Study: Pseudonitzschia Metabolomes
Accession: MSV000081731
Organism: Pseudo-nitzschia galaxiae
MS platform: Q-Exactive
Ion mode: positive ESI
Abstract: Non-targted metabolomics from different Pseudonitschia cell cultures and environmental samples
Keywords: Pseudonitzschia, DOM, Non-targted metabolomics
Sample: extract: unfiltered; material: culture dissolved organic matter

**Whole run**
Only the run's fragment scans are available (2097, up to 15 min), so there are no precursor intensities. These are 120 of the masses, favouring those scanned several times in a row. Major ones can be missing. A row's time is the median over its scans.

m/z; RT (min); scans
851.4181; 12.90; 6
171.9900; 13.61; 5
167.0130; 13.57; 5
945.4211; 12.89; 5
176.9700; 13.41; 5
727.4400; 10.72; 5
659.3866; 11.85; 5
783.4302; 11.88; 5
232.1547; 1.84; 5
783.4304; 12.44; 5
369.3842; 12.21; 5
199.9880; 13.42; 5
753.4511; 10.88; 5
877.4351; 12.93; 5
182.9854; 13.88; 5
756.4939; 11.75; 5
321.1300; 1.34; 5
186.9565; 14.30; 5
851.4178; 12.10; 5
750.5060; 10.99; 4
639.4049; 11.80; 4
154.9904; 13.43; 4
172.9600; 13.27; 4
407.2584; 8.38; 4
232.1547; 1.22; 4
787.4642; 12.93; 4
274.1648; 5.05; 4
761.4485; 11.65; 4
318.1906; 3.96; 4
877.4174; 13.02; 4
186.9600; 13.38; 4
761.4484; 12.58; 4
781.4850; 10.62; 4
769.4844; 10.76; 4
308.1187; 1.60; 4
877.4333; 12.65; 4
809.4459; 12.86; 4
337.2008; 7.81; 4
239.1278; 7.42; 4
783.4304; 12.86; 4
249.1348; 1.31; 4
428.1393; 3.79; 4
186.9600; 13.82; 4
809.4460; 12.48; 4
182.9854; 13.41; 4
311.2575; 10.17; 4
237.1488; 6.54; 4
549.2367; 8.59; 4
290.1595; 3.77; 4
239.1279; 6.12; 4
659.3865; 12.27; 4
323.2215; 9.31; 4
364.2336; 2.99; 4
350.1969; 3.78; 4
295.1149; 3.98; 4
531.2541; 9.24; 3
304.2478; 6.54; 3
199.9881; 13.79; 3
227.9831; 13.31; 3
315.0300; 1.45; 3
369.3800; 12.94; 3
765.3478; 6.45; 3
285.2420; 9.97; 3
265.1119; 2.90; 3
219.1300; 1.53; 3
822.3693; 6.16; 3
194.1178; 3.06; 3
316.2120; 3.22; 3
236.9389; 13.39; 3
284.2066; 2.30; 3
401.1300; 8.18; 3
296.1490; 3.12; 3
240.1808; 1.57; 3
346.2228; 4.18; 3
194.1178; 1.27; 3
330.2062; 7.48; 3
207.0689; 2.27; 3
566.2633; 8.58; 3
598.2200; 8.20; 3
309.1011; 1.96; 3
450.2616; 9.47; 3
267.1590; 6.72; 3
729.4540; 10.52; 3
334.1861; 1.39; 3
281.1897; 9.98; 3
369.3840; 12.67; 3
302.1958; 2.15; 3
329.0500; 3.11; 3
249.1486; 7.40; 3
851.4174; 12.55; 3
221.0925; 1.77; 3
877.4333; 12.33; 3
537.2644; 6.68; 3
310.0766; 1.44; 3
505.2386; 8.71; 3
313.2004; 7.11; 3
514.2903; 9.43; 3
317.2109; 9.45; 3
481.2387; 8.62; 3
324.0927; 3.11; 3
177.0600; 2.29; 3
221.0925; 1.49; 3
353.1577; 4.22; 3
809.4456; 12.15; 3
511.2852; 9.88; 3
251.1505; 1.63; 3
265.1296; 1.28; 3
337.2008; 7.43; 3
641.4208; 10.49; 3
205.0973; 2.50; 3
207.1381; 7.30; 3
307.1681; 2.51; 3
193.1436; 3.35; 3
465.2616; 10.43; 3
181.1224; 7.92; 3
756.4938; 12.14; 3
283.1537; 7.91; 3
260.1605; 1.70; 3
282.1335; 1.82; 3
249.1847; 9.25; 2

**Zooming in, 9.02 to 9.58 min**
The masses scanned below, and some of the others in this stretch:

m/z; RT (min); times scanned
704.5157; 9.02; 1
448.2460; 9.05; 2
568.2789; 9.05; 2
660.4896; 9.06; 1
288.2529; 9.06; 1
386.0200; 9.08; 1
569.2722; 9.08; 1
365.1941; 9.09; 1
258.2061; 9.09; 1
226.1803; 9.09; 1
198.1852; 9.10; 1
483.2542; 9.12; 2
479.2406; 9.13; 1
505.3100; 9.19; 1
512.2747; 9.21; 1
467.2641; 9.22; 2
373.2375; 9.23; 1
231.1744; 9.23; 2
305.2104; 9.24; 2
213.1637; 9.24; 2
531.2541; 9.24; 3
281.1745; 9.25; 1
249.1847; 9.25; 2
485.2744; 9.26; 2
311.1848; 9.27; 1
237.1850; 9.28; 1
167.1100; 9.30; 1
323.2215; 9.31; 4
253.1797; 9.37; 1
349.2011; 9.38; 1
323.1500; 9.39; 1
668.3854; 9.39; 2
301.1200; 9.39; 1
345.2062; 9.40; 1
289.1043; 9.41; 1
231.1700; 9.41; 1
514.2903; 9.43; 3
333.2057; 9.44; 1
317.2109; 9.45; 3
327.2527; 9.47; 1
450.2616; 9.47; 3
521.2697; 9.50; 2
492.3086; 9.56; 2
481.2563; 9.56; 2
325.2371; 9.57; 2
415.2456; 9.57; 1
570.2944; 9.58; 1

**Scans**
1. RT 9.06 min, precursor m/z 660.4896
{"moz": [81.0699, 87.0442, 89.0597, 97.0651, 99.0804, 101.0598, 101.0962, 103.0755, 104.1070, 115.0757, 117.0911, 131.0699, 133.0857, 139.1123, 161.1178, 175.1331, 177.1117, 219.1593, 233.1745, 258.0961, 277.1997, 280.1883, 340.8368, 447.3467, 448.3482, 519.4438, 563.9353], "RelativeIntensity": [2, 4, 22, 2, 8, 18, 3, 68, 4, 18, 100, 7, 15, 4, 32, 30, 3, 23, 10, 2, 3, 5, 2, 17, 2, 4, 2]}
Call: Likely formula C32H66O12 ([M+NH4]+, ion C32H70NO12+).
Peak assignments: 87.0442 = C4H7O2+ | 89.0597 = C4H9O2+ | 99.0804 = C6H11O+ | 101.0598 = C5H9O2+ | 103.0755 = C5H11O2+ | 115.0757 = C6H11O2+ | 117.0911 = C6H13O2+ | 131.0699 = C6H11O3+ | 133.0857 = C6H13O3+ | 161.1178 = C8H17O3+ | 175.1331 = C9H19O3+ | 219.1593 = C11H23O4+ | 233.1745 = C12H25O4+
Chance of each structure for C32H66O12 [M+NH4]+: CC(O)COC(C)COC(C)COC(C)COC(C)COC(C)COC(C)COC(C)COC(C)COC(C)COCCO (in silico) (8%) | CC(CO)OCC(C)OCC(C)OCC(C)OCC(C)OCC(C)OCC(C)OCC(C)OCC(C)OCC(C)OCCO (in silico) (6%) | CCOCC(O)COC(C)COC(C)COC(C)COC(C)COC(C)COC(C)COC(C)COC(C)COC(C)CO (4%) | other (82%)

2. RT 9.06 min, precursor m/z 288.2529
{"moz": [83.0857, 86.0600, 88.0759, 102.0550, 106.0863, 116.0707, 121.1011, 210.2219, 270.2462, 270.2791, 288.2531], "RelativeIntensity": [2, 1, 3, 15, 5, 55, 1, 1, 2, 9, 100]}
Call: Tentatively 2-(dodecylamino)-3-hydroxybutanoic acid, CCCCCCCCCCCCNC(C(=O)O)C(C)O or a related isomer (C16H33NO3, [M+H]+).
Peak assignments: 88.0759 = C4H10NO+ | 102.0550 = C4H8NO2+ (loss of C12H26O) | 106.0863 = C4H12NO2+ (loss of C12H22O) | 116.0707 = C5H10NO2+ (loss of C11H24O) | 288.2531 = C16H34NO3+ (precursor)

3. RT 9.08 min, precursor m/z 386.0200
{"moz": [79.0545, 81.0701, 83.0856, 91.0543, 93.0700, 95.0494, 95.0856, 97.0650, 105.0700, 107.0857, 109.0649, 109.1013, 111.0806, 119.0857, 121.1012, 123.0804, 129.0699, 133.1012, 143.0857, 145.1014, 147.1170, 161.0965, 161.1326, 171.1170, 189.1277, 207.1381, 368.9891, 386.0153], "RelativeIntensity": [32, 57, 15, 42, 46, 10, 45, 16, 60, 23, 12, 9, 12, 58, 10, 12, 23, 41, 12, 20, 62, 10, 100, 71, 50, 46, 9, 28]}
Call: Low-mass fragments fit 171.1170 C13H15+, 161.1326 C12H17+, 147.1170 C11H15+, 145.1014 C11H13+, 143.0857 C11H11+, 133.1012 C10H13+, 129.0699 C10H9+, 123.0804 C8H11O+, 121.1012 C9H13+, 119.0857 C9H11+, 111.0806 C7H11O+, 109.1013 C8H13+, 109.0649 C7H9O+, 107.0857 C8H11+, 105.0700 C8H9+, 97.0650 C6H9O+, 95.0856 C7H11+, 95.0494 C6H7O+, 93.0700 C7H9+, 91.0543 C7H7+, 83.0856 C6H11+, 81.0701 C6H9+, 79.0545 C6H7+. Often a marker: 91.0543 (benzyl or tropylium); isomers are possible.

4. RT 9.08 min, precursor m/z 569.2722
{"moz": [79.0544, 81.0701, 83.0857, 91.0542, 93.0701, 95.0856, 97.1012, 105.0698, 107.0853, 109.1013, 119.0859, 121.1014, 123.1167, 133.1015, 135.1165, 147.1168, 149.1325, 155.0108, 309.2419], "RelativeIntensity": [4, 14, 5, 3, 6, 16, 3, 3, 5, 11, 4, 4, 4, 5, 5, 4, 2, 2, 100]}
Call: Likely the lipid LPI 16:2 (C25H45O12P, [M+H]+).
Peak assignments: 81.0701 = C6H9+ | 83.0857 = C6H11+ | 93.0701 = C7H9+ | 95.0856 = C7H11+ | 107.0853 = C8H11+ | 109.1013 = C8H13+ | 121.1014 = C9H13+ | 133.1015 = C10H13+ | 135.1165 = C10H15+ | 309.2419 = C19H33O3+

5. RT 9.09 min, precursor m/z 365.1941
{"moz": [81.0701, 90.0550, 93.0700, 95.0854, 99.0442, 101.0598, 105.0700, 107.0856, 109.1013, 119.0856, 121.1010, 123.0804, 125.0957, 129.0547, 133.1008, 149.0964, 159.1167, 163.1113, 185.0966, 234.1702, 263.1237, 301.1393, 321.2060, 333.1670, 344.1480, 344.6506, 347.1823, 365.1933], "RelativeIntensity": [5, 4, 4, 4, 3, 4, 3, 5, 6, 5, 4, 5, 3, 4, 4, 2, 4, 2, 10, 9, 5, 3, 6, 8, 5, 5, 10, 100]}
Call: Tentative composition C18H30NaO6+.
Peak assignments: 81.0701 = C6H9+ | 93.0700 = C7H9+ | 95.0854 = C7H11+ | 99.0442 = C5H7O2+ | 101.0598 = C5H9O2+ | 105.0700 = C8H9+ | 107.0856 = C8H11+ | 109.1013 = C8H13+ | 119.0856 = C9H11+ | 121.1010 = C9H13+ | 123.0804 = C8H11O+ | 125.0957 = C8H13O+ | 129.0547 = C6H9O3+ | 133.1008 = C10H13+ | 149.0964 = C10H13O+ | 159.1167 = C12H15+ | 163.1113 = C11H15O+ | 185.0966 = C13H13O+ | 333.1670 = C17H26NaO5+ (loss of CH4O) | 347.1823 = C18H28NaO5+ (loss of H2O) | 365.1933 = C18H30NaO6+ (precursor)

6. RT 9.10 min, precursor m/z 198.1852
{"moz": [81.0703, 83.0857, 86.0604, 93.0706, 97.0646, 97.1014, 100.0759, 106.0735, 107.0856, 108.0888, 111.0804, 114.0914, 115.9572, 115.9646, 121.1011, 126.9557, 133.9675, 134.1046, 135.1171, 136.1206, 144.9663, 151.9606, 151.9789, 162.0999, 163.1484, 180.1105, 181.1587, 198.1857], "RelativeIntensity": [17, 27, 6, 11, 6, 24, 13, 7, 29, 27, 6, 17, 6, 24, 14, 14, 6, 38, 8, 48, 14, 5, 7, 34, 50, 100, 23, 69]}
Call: The ion is C12H24NO+.

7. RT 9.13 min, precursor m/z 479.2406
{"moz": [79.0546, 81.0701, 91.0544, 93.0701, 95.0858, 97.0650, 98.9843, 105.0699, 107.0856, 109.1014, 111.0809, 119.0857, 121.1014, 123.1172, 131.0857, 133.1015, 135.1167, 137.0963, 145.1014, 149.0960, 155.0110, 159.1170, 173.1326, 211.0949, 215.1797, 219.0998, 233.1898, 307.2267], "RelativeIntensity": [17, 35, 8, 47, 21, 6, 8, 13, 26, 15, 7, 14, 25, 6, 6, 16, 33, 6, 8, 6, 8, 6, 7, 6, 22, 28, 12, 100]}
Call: Likely the lipid LPG 16:3 (C22H39O9P, [M+H]+).
Peak assignments: 79.0546 = C6H7+ | 81.0701 = C6H9+ | 91.0544 = C7H7+ | 93.0701 = C7H9+ | 95.0858 = C7H11+ | 97.0650 = C6H9O+ | 98.9843 = H4O4P+ | 105.0699 = C8H9+ | 107.0856 = C8H11+ | 109.1014 = C8H13+ | 111.0809 = C7H11O+ | 119.0857 = C9H11+ | 121.1014 = C9H13+ | 123.1172 = C9H15+ | 131.0857 = C10H11+ | 133.1015 = C10H13+ | 135.1167 = C10H15+ | 137.0963 = C9H13O+ | 145.1014 = C11H13+ | 149.0960 = C10H13O+ | 155.0110 = C3H8O5P+ | 159.1170 = C12H15+ | 173.1326 = C13H17+ | 215.1797 = C16H23+ | 233.1898 = C16H25O+ | 307.2267 = C19H31O3+ (loss of C3H9O6P)

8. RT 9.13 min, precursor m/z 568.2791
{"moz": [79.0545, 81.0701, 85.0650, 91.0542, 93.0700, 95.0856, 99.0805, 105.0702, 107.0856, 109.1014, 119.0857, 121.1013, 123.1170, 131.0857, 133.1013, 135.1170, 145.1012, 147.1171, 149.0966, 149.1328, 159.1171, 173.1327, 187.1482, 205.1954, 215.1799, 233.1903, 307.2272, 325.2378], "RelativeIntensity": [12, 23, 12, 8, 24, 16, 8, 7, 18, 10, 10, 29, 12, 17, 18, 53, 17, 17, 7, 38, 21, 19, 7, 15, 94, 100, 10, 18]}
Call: A weak lead: SQMG 16:3, C25H42O11S, [M+NH4]+.
Peak assignments: 79.0545 = C6H7+ | 81.0701 = C6H9+ | 85.0650 = C5H9O+ | 91.0542 = C7H7+ | 93.0700 = C7H9+ | 95.0856 = C7H11+ | 99.0805 = C6H11O+ | 105.0702 = C8H9+ | 107.0856 = C8H11+ | 109.1014 = C8H13+ | 119.0857 = C9H11+ | 121.1013 = C9H13+ | 123.1170 = C9H15+ | 131.0857 = C10H11+ | 133.1013 = C10H13+ | 135.1170 = C10H15+ | 145.1012 = C11H13+ | 147.1171 = C11H15+ | 149.0966 = C10H13O+ | 149.1328 = C11H17+ | 159.1171 = C12H15+ | 173.1327 = C13H17+ | 187.1482 = C14H19+ | 205.1954 = C15H25+ | 215.1799 = C16H23+ | 233.1903 = C16H25O+ | 307.2272 = C19H31O3+ | 325.2378 = C19H33O4+

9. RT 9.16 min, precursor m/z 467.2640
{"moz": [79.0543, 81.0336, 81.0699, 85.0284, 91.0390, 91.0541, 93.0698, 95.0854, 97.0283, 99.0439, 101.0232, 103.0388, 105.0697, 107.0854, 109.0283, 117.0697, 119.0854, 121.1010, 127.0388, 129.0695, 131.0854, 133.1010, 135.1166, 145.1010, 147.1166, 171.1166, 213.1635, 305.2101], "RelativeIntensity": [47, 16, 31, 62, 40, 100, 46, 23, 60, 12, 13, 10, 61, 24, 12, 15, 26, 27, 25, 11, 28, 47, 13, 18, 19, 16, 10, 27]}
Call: Likely the lipid MGMG 16:4 (C25H40O9, [M+H-H2O]+).
Peak assignments: 79.0543 = C6H7+ | 81.0336 = C5H5O+ | 81.0699 = C6H9+ | 85.0284 = C4H5O2+ | 91.0390 = C3H7O3+ | 91.0541 = C7H7+ | 93.0698 = C7H9+ | 95.0854 = C7H11+ | 97.0283 = C5H5O2+ | 99.0439 = C5H7O2+ | 101.0232 = C4H5O3+ | 103.0388 = C4H7O3+ | 105.0697 = C8H9+ | 107.0854 = C8H11+ | 109.0283 = C6H5O2+ | 117.0697 = C9H9+ | 119.0854 = C9H11+ | 121.1010 = C9H13+ | 127.0388 = C6H7O3+ | 129.0695 = C10H9+ | 131.0854 = C10H11+ | 133.1010 = C10H13+ | 135.1166 = C10H15+ | 145.1010 = C11H13+ | 147.1166 = C11H15+ | 171.1166 = C13H15+ | 213.1635 = C16H21+

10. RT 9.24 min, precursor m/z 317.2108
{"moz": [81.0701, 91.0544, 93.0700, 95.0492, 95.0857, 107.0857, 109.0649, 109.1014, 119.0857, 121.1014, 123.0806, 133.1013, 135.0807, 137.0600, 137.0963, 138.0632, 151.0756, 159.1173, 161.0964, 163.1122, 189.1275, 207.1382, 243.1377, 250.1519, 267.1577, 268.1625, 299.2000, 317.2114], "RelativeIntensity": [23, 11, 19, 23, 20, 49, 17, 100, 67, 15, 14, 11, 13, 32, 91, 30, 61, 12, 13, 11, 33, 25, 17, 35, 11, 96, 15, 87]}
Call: Likely formula C20H28O3 ([M+H]+, ion C20H29O3+).
Peak assignments: 81.0701 = C6H9+ | 91.0544 = C7H7+ | 93.0700 = C7H9+ | 95.0492 = C6H7O+ | 95.0857 = C7H11+ | 107.0857 = C8H11+ | 109.0649 = C7H9O+ | 109.1014 = C8H13+ | 119.0857 = C9H11+ (loss of C11H18O3) | 121.1014 = C9H13+ (loss of C11H16O3) | 123.0806 = C8H11O+ (loss of C12H18O2) | 133.1013 = C10H13+ (loss of C10H16O3) | 135.0807 = C9H11O+ (loss of C11H18O2) | 137.0600 = C8H9O2+ (loss of C12H20O) | 137.0963 = C9H13O+ (loss of C11H16O2) | 151.0756 = C9H11O2+ (loss of C11H18O) | 159.1173 = C12H15+ (loss of C8H14O3) | 161.0964 = C11H13O+ (loss of C9H16O2) | 163.1122 = C11H15O+ (loss of C9H14O2) | 189.1275 = C13H17O+ (loss of C7H12O2) | 207.1382 = C13H19O2+ (loss of C7H10O) | 243.1377 = C16H19O2+ (loss of C4H10O) | 299.2000 = C20H27O2+ (loss of H2O) | 317.2114 = C20H29O3+ (precursor)
Chance of each structure for C20H28O3 [M+H]+: hydroxyretinoate, CC(C=CC1=C(C)C(O)CCC1(C)C)=CC=CC(C)=CC(=O)O (15%) | CC(C=CC1=C(C)C(=O)C(O)CC1(C)C)=CC=CC(C)=CCO (7%) | CC(C=CC=C(C)C=CC(=O)C1(C)CC(O)CC1(C)C)=CC=O (5%) | CC(C=CC=C(C)C=CC12OC1(C)CC(O)CC2(C)C)=CC=O (in silico) (3%) | other (70%)

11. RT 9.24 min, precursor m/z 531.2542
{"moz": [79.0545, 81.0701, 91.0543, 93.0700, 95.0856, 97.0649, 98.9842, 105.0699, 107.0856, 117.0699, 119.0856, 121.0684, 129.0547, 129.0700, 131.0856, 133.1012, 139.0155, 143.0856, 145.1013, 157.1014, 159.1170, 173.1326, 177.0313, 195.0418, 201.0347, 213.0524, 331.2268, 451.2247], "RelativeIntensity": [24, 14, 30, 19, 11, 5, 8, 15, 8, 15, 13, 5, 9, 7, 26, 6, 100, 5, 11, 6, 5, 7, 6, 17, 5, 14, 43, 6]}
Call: Low-mass fragments fit 173.1326 C13H17+, 157.1014 C12H13+, 145.1013 C11H13+, 133.1012 C10H13+, 131.0856 C10H11+, 129.0700 C10H9+, 129.0547 C6H9O3+, 119.0856 C9H11+, 117.0699 C9H9+, 107.0856 C8H11+, 105.0699 C8H9+, 97.0649 C6H9O+, 95.0856 C7H11+, 93.0700 C7H9+, 91.0543 C7H7+, 81.0701 C6H9+, 79.0545 C6H7+. Often a marker: 91.0543 (benzyl or tropylium); isomers are possible. Formula candidates: C26H44O7PS+, score 0.10.

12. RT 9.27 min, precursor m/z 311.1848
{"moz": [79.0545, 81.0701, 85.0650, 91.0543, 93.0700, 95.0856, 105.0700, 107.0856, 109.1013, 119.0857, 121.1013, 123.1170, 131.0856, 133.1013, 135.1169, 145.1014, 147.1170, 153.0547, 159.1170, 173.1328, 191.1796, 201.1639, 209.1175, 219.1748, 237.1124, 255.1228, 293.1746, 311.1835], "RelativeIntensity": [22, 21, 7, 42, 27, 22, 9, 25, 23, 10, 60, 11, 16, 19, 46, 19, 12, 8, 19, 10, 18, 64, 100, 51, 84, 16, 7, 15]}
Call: Likely formula C17H26O5 ([M+H]+, ion C17H27O5+).
Peak assignments: 79.0545 = C6H7+ | 81.0701 = C6H9+ | 85.0650 = C5H9O+ | 91.0543 = C7H7+ | 93.0700 = C7H9+ | 95.0856 = C7H11+ | 105.0700 = C8H9+ | 107.0856 = C8H11+ | 109.1013 = C8H13+ | 119.0857 = C9H11+ (loss of C8H16O5) | 121.1013 = C9H13+ (loss of C8H14O5) | 123.1170 = C9H15+ (loss of C8H12O5) | 131.0856 = C10H11+ (loss of C7H16O5) | 133.1013 = C10H13+ (loss of C7H14O5) | 135.1169 = C10H15+ (loss of C7H12O5) | 145.1014 = C11H13+ (loss of C6H14O5) | 147.1170 = C11H15+ (loss of C6H12O5) | 153.0547 = C8H9O3+ (loss of C9H18O2) | 159.1170 = C12H15+ (loss of C5H12O5) | 173.1328 = C13H17+ (loss of C4H10O5) | 191.1796 = C14H23+ (loss of C3H4O5) | 201.1639 = C15H21+ (loss of C2H6O5) | 209.1175 = C12H17O3+ (loss of C5H10O2) | 219.1748 = C15H23O+ (loss of C2H4O4) | 237.1124 = C13H17O4+ (loss of C4H10O) | 255.1228 = C13H19O5+ (loss of C4H8) | 293.1746 = C17H25O4+ (loss of H2O) | 311.1835 = C17H27O5+ (precursor)

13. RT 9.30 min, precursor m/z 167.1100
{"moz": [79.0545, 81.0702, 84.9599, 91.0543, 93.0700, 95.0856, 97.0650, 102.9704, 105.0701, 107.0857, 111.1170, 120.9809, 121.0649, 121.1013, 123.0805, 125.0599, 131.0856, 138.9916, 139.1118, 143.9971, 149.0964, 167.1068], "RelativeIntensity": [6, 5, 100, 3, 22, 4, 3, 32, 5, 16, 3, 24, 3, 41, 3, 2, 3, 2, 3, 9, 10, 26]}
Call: Not annotated.

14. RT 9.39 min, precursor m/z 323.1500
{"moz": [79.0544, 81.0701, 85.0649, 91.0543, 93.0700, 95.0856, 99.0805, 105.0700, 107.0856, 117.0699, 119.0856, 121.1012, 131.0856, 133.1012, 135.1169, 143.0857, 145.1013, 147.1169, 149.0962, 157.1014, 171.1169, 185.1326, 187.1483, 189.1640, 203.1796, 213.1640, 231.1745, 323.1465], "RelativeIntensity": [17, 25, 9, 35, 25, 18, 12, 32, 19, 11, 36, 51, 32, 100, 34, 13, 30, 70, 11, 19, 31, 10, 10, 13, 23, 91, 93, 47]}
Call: Tentative composition C17H23O6+. A better scan would help confirm this.
Peak assignments: 79.0544 = C6H7+ | 81.0701 = C6H9+ | 85.0649 = C5H9O+ | 91.0543 = C7H7+ | 93.0700 = C7H9+ | 95.0856 = C7H11+ | 99.0805 = C6H11O+ | 105.0700 = C8H9+ | 107.0856 = C8H11+ | 117.0699 = C9H9+ | 119.0856 = C9H11+ | 121.1012 = C9H13+ | 131.0856 = C10H11+ (loss of C7H12O6) | 133.1012 = C10H13+ (loss of C7H10O6) | 135.1169 = C10H15+ (loss of C7H8O6) | 143.0857 = C11H11+ (loss of C6H12O6) | 145.1013 = C11H13+ (loss of C6H10O6) | 147.1169 = C11H15+ (loss of C6H8O6) | 149.0962 = C10H13O+ (loss of C7H10O5) | 157.1014 = C12H13+ (loss of C5H10O6) | 171.1169 = C13H15+ (loss of C4H8O6) | 185.1326 = C14H17+ (loss of C3H6O6) | 187.1483 = C14H19+ (loss of C3H4O6) | 189.1640 = C14H21+ (loss of C3H2O6) | 323.1465 = C17H23O6+ (precursor)

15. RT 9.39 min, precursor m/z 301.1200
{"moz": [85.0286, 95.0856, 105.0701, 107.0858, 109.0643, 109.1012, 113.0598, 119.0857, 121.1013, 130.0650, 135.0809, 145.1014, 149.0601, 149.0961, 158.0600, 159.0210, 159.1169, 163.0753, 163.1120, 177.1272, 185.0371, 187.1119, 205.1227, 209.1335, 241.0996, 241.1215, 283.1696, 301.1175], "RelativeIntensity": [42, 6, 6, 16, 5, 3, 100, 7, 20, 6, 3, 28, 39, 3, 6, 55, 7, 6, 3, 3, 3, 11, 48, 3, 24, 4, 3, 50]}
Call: Precursor loses C2H4O2 to 241.0996. Formula candidates: C14H22O5P+, score 0.61; C19H18NaO2+, score 0.10. Assuming C14H22O5P+: assigned ions: 241.0996 C12H18O3P+, 205.1227 C13H17O2+, 187.1119 C13H15O+, 163.0753 C10H11O2+, 159.1169 C12H15+, 159.0210 C6H8O3P+, 149.0601 C9H9O2+, 145.1014 C11H13+, 121.1013 C9H13+, 119.0857 C9H11+, 113.0598 C6H9O2+, 109.0643 C7H9O+, 107.0858 C8H11+, 105.0701 C8H9+, 95.0856 C7H11+, 85.0286 C4H5O2+.

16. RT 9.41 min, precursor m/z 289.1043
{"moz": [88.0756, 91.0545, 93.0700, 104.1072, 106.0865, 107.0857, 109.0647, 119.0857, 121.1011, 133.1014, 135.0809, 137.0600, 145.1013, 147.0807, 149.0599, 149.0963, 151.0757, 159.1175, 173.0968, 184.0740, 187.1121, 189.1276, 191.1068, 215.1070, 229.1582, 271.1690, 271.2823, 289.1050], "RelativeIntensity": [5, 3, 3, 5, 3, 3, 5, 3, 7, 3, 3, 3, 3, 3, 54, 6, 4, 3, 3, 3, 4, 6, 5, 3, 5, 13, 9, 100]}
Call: Likely formula C14H18O5 ([M+Na]+, ion C14H18NaO5+). Likely class: Benzene and substituted derivatives. This ion alone may not settle the call.
Peak assignments: 91.0545 = C7H7+ (loss of C7H11NaO5) | 93.0700 = C7H9+ (loss of C7H9NaO5) | 107.0857 = C8H11+ (loss of C6H7NaO5) | 109.0647 = C7H9O+ (loss of C7H9NaO4) | 119.0857 = C9H11+ (loss of C5H7NaO5) | 121.1011 = C9H13+ (loss of C5H5NaO5) | 133.1014 = C10H13+ (loss of C4H5NaO5) | 135.0809 = C9H11O+ (loss of C5H7NaO4) | 137.0600 = C8H9O2+ (loss of C6H9NaO3) | 145.1013 = C11H13+ (loss of C3H5NaO5) | 147.0807 = C10H11O+ (loss of C4H7NaO4) | 149.0599 = C9H9O2+ (loss of C5H9NaO3) | 149.0963 = C10H13O+ (loss of C4H5NaO4) | 151.0757 = C9H11O2+ (loss of C5H7NaO3) | 159.1175 = C12H15+ (loss of C2H3NaO5) | 173.0968 = C12H13O+ (loss of C2H5NaO4) | 187.1121 = C13H15O+ (loss of CH3NaO4) | 191.1068 = C12H15O2+ (loss of C2H3NaO3) | 215.1070 = C14H15O2+ | 289.1050 = C14H18NaO5+ (precursor)

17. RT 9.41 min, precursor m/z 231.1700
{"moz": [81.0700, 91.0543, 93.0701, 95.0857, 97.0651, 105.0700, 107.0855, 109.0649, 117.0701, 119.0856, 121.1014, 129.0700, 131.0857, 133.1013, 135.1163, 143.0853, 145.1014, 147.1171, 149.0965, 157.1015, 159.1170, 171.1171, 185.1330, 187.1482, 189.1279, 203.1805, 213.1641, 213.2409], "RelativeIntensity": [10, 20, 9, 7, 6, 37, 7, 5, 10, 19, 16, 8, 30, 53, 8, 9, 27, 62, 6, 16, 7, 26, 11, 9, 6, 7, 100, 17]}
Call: Low-mass fragments fit 107.0855 C8H11+, 97.0651 C6H9O+, 95.0857 C7H11+, 81.0700 C6H9+.

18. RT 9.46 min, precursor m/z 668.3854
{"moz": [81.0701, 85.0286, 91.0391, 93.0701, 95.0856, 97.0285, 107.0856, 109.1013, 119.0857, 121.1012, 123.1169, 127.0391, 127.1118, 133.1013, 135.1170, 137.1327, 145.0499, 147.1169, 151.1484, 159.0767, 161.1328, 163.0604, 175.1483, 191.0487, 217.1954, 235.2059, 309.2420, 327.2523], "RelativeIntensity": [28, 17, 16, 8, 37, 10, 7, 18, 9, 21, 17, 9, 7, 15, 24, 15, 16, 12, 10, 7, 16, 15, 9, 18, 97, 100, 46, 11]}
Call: Tentative composition C31H58NO14+.
Peak assignments: 81.0701 = C6H9+ | 85.0286 = C4H5O2+ | 91.0391 = C3H7O3+ | 93.0701 = C7H9+ | 95.0856 = C7H11+ | 97.0285 = C5H5O2+ | 107.0856 = C8H11+ | 109.1013 = C8H13+ | 119.0857 = C9H11+ | 121.1012 = C9H13+ | 123.1169 = C9H15+ | 127.0391 = C6H7O3+ | 127.1118 = C8H15O+ | 133.1013 = C10H13+ | 135.1170 = C10H15+ | 137.1327 = C10H17+ | 145.0499 = C6H9O4+ | 147.1169 = C11H15+ | 151.1484 = C11H19+ | 161.1328 = C12H17+ | 163.0604 = C6H11O5+ | 175.1483 = C13H19+ | 217.1954 = C16H25+ | 235.2059 = C16H27O+ | 309.2420 = C19H33O3+ | 327.2523 = C19H35O4+

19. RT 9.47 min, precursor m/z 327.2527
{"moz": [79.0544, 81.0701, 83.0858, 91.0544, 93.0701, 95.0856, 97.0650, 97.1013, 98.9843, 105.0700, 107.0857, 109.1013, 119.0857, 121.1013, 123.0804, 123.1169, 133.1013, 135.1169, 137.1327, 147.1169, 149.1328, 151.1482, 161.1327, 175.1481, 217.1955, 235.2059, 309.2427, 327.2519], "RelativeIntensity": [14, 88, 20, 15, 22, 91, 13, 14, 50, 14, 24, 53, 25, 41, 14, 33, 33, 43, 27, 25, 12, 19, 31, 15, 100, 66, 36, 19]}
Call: A weak lead: MG 16:2, C19H34O4, [M+H]+.
Peak assignments: 79.0544 = C6H7+ | 81.0701 = C6H9+ | 83.0858 = C6H11+ | 91.0544 = C7H7+ | 93.0701 = C7H9+ | 95.0856 = C7H11+ | 97.0650 = C6H9O+ | 97.1013 = C7H13+ | 105.0700 = C8H9+ | 107.0857 = C8H11+ | 109.1013 = C8H13+ | 119.0857 = C9H11+ | 121.1013 = C9H13+ | 123.0804 = C8H11O+ | 123.1169 = C9H15+ | 133.1013 = C10H13+ | 135.1169 = C10H15+ (loss of C9H20O4) | 137.1327 = C10H17+ (loss of C9H18O4) | 147.1169 = C11H15+ | 149.1328 = C11H17+ (loss of C8H18O4) | 151.1482 = C11H19+ (loss of C8H16O4) | 161.1327 = C12H17+ | 175.1481 = C13H19+ | 217.1955 = C16H25+ | 235.2059 = C16H27O+ (loss of C3H8O3) | 309.2427 = C19H33O3+ (loss of H2O) | 327.2519 = C19H35O4+ (precursor)

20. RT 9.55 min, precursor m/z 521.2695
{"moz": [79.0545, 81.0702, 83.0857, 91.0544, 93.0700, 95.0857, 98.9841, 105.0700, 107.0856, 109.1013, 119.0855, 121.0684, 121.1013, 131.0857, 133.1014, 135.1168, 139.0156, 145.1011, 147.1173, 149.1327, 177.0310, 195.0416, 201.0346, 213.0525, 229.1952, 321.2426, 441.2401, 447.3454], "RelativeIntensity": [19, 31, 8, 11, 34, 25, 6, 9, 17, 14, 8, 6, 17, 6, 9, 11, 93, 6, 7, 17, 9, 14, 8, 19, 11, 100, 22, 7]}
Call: Low-mass fragments fit 149.1327 C11H17+, 147.1173 C11H15+, 145.1011 C11H13+, 135.1168 C10H15+, 133.1014 C10H13+, 131.0857 C10H11+, 121.1013 C9H13+, 119.0855 C9H11+, 109.1013 C8H13+, 107.0856 C8H11+, 105.0700 C8H9+, 95.0857 C7H11+, 93.0700 C7H9+, 91.0544 C7H7+, 83.0857 C6H11+, 81.0702 C6H9+, 79.0545 C6H7+. Formula candidates: C25H46O7PS+, score 0.08.

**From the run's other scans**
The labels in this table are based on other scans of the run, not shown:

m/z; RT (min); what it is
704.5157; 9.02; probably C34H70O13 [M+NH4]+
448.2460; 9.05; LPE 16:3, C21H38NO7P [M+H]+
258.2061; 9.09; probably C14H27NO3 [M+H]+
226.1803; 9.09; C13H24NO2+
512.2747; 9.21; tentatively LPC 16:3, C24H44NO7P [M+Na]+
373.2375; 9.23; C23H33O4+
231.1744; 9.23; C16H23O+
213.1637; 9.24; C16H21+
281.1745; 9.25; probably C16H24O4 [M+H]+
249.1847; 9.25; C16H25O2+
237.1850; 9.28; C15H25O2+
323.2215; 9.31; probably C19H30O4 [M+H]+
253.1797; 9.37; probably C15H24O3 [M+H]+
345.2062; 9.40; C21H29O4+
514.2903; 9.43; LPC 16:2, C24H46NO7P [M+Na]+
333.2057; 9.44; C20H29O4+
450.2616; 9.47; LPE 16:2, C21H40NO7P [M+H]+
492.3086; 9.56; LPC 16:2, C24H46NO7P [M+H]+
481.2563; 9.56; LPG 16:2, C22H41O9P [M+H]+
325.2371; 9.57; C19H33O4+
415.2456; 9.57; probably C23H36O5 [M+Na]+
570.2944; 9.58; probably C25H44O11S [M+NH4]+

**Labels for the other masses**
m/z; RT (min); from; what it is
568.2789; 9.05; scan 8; tentatively SQMG 16:3, C25H42O11S [M+NH4]+
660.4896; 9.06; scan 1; probably C32H66O12 [M+NH4]+
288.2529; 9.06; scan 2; tentatively 2-(dodecylamino)-3-hydroxybutanoic acid or an isomer, C16H33NO3 [M+H]+
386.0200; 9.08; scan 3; unknown
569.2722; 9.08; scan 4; likely LPI 16:2, C25H45O12P [M+H]+
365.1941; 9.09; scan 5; tentatively C18H30NaO6+
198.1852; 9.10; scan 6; probably C12H24NO+
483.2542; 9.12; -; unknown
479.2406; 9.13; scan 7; likely LPG 16:3, C22H39O9P [M+H]+
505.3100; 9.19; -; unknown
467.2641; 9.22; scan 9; likely MGMG 16:4, C25H40O9 [M+H-H2O]+
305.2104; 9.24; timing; probably [M+H-H2O]+ of the molecule that gives 323.2215 (C19H30O4)
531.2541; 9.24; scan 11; unknown
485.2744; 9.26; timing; probably [M+H]+ of the molecule that gives 467.2641 (likely MGMG 16:4)
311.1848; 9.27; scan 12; probably C17H26O5 [M+H]+
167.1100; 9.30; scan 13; unknown
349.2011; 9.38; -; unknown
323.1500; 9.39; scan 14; tentatively C17H23O6+
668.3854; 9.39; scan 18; tentatively C31H58NO14+
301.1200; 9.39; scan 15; unknown
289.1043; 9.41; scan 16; probably C14H18O5 [M+Na]+
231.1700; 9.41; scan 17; unknown
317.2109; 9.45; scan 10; probably C20H28O3 [M+H]+
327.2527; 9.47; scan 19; tentatively MG 16:2, C19H34O4 [M+H]+
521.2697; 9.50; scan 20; unknown

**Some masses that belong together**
- At 9.22 min, 2 masses probably come from one molecule, likely MGMG 16:4 (C25H40O9): 467.2641 [M+H-H2O]+ and 485.2744 [M+H]+.
- At 9.31 min, 2 masses probably come from one molecule, C19H30O4: 323.2215 [M+H]+ and 305.2104 [M+H-H2O]+.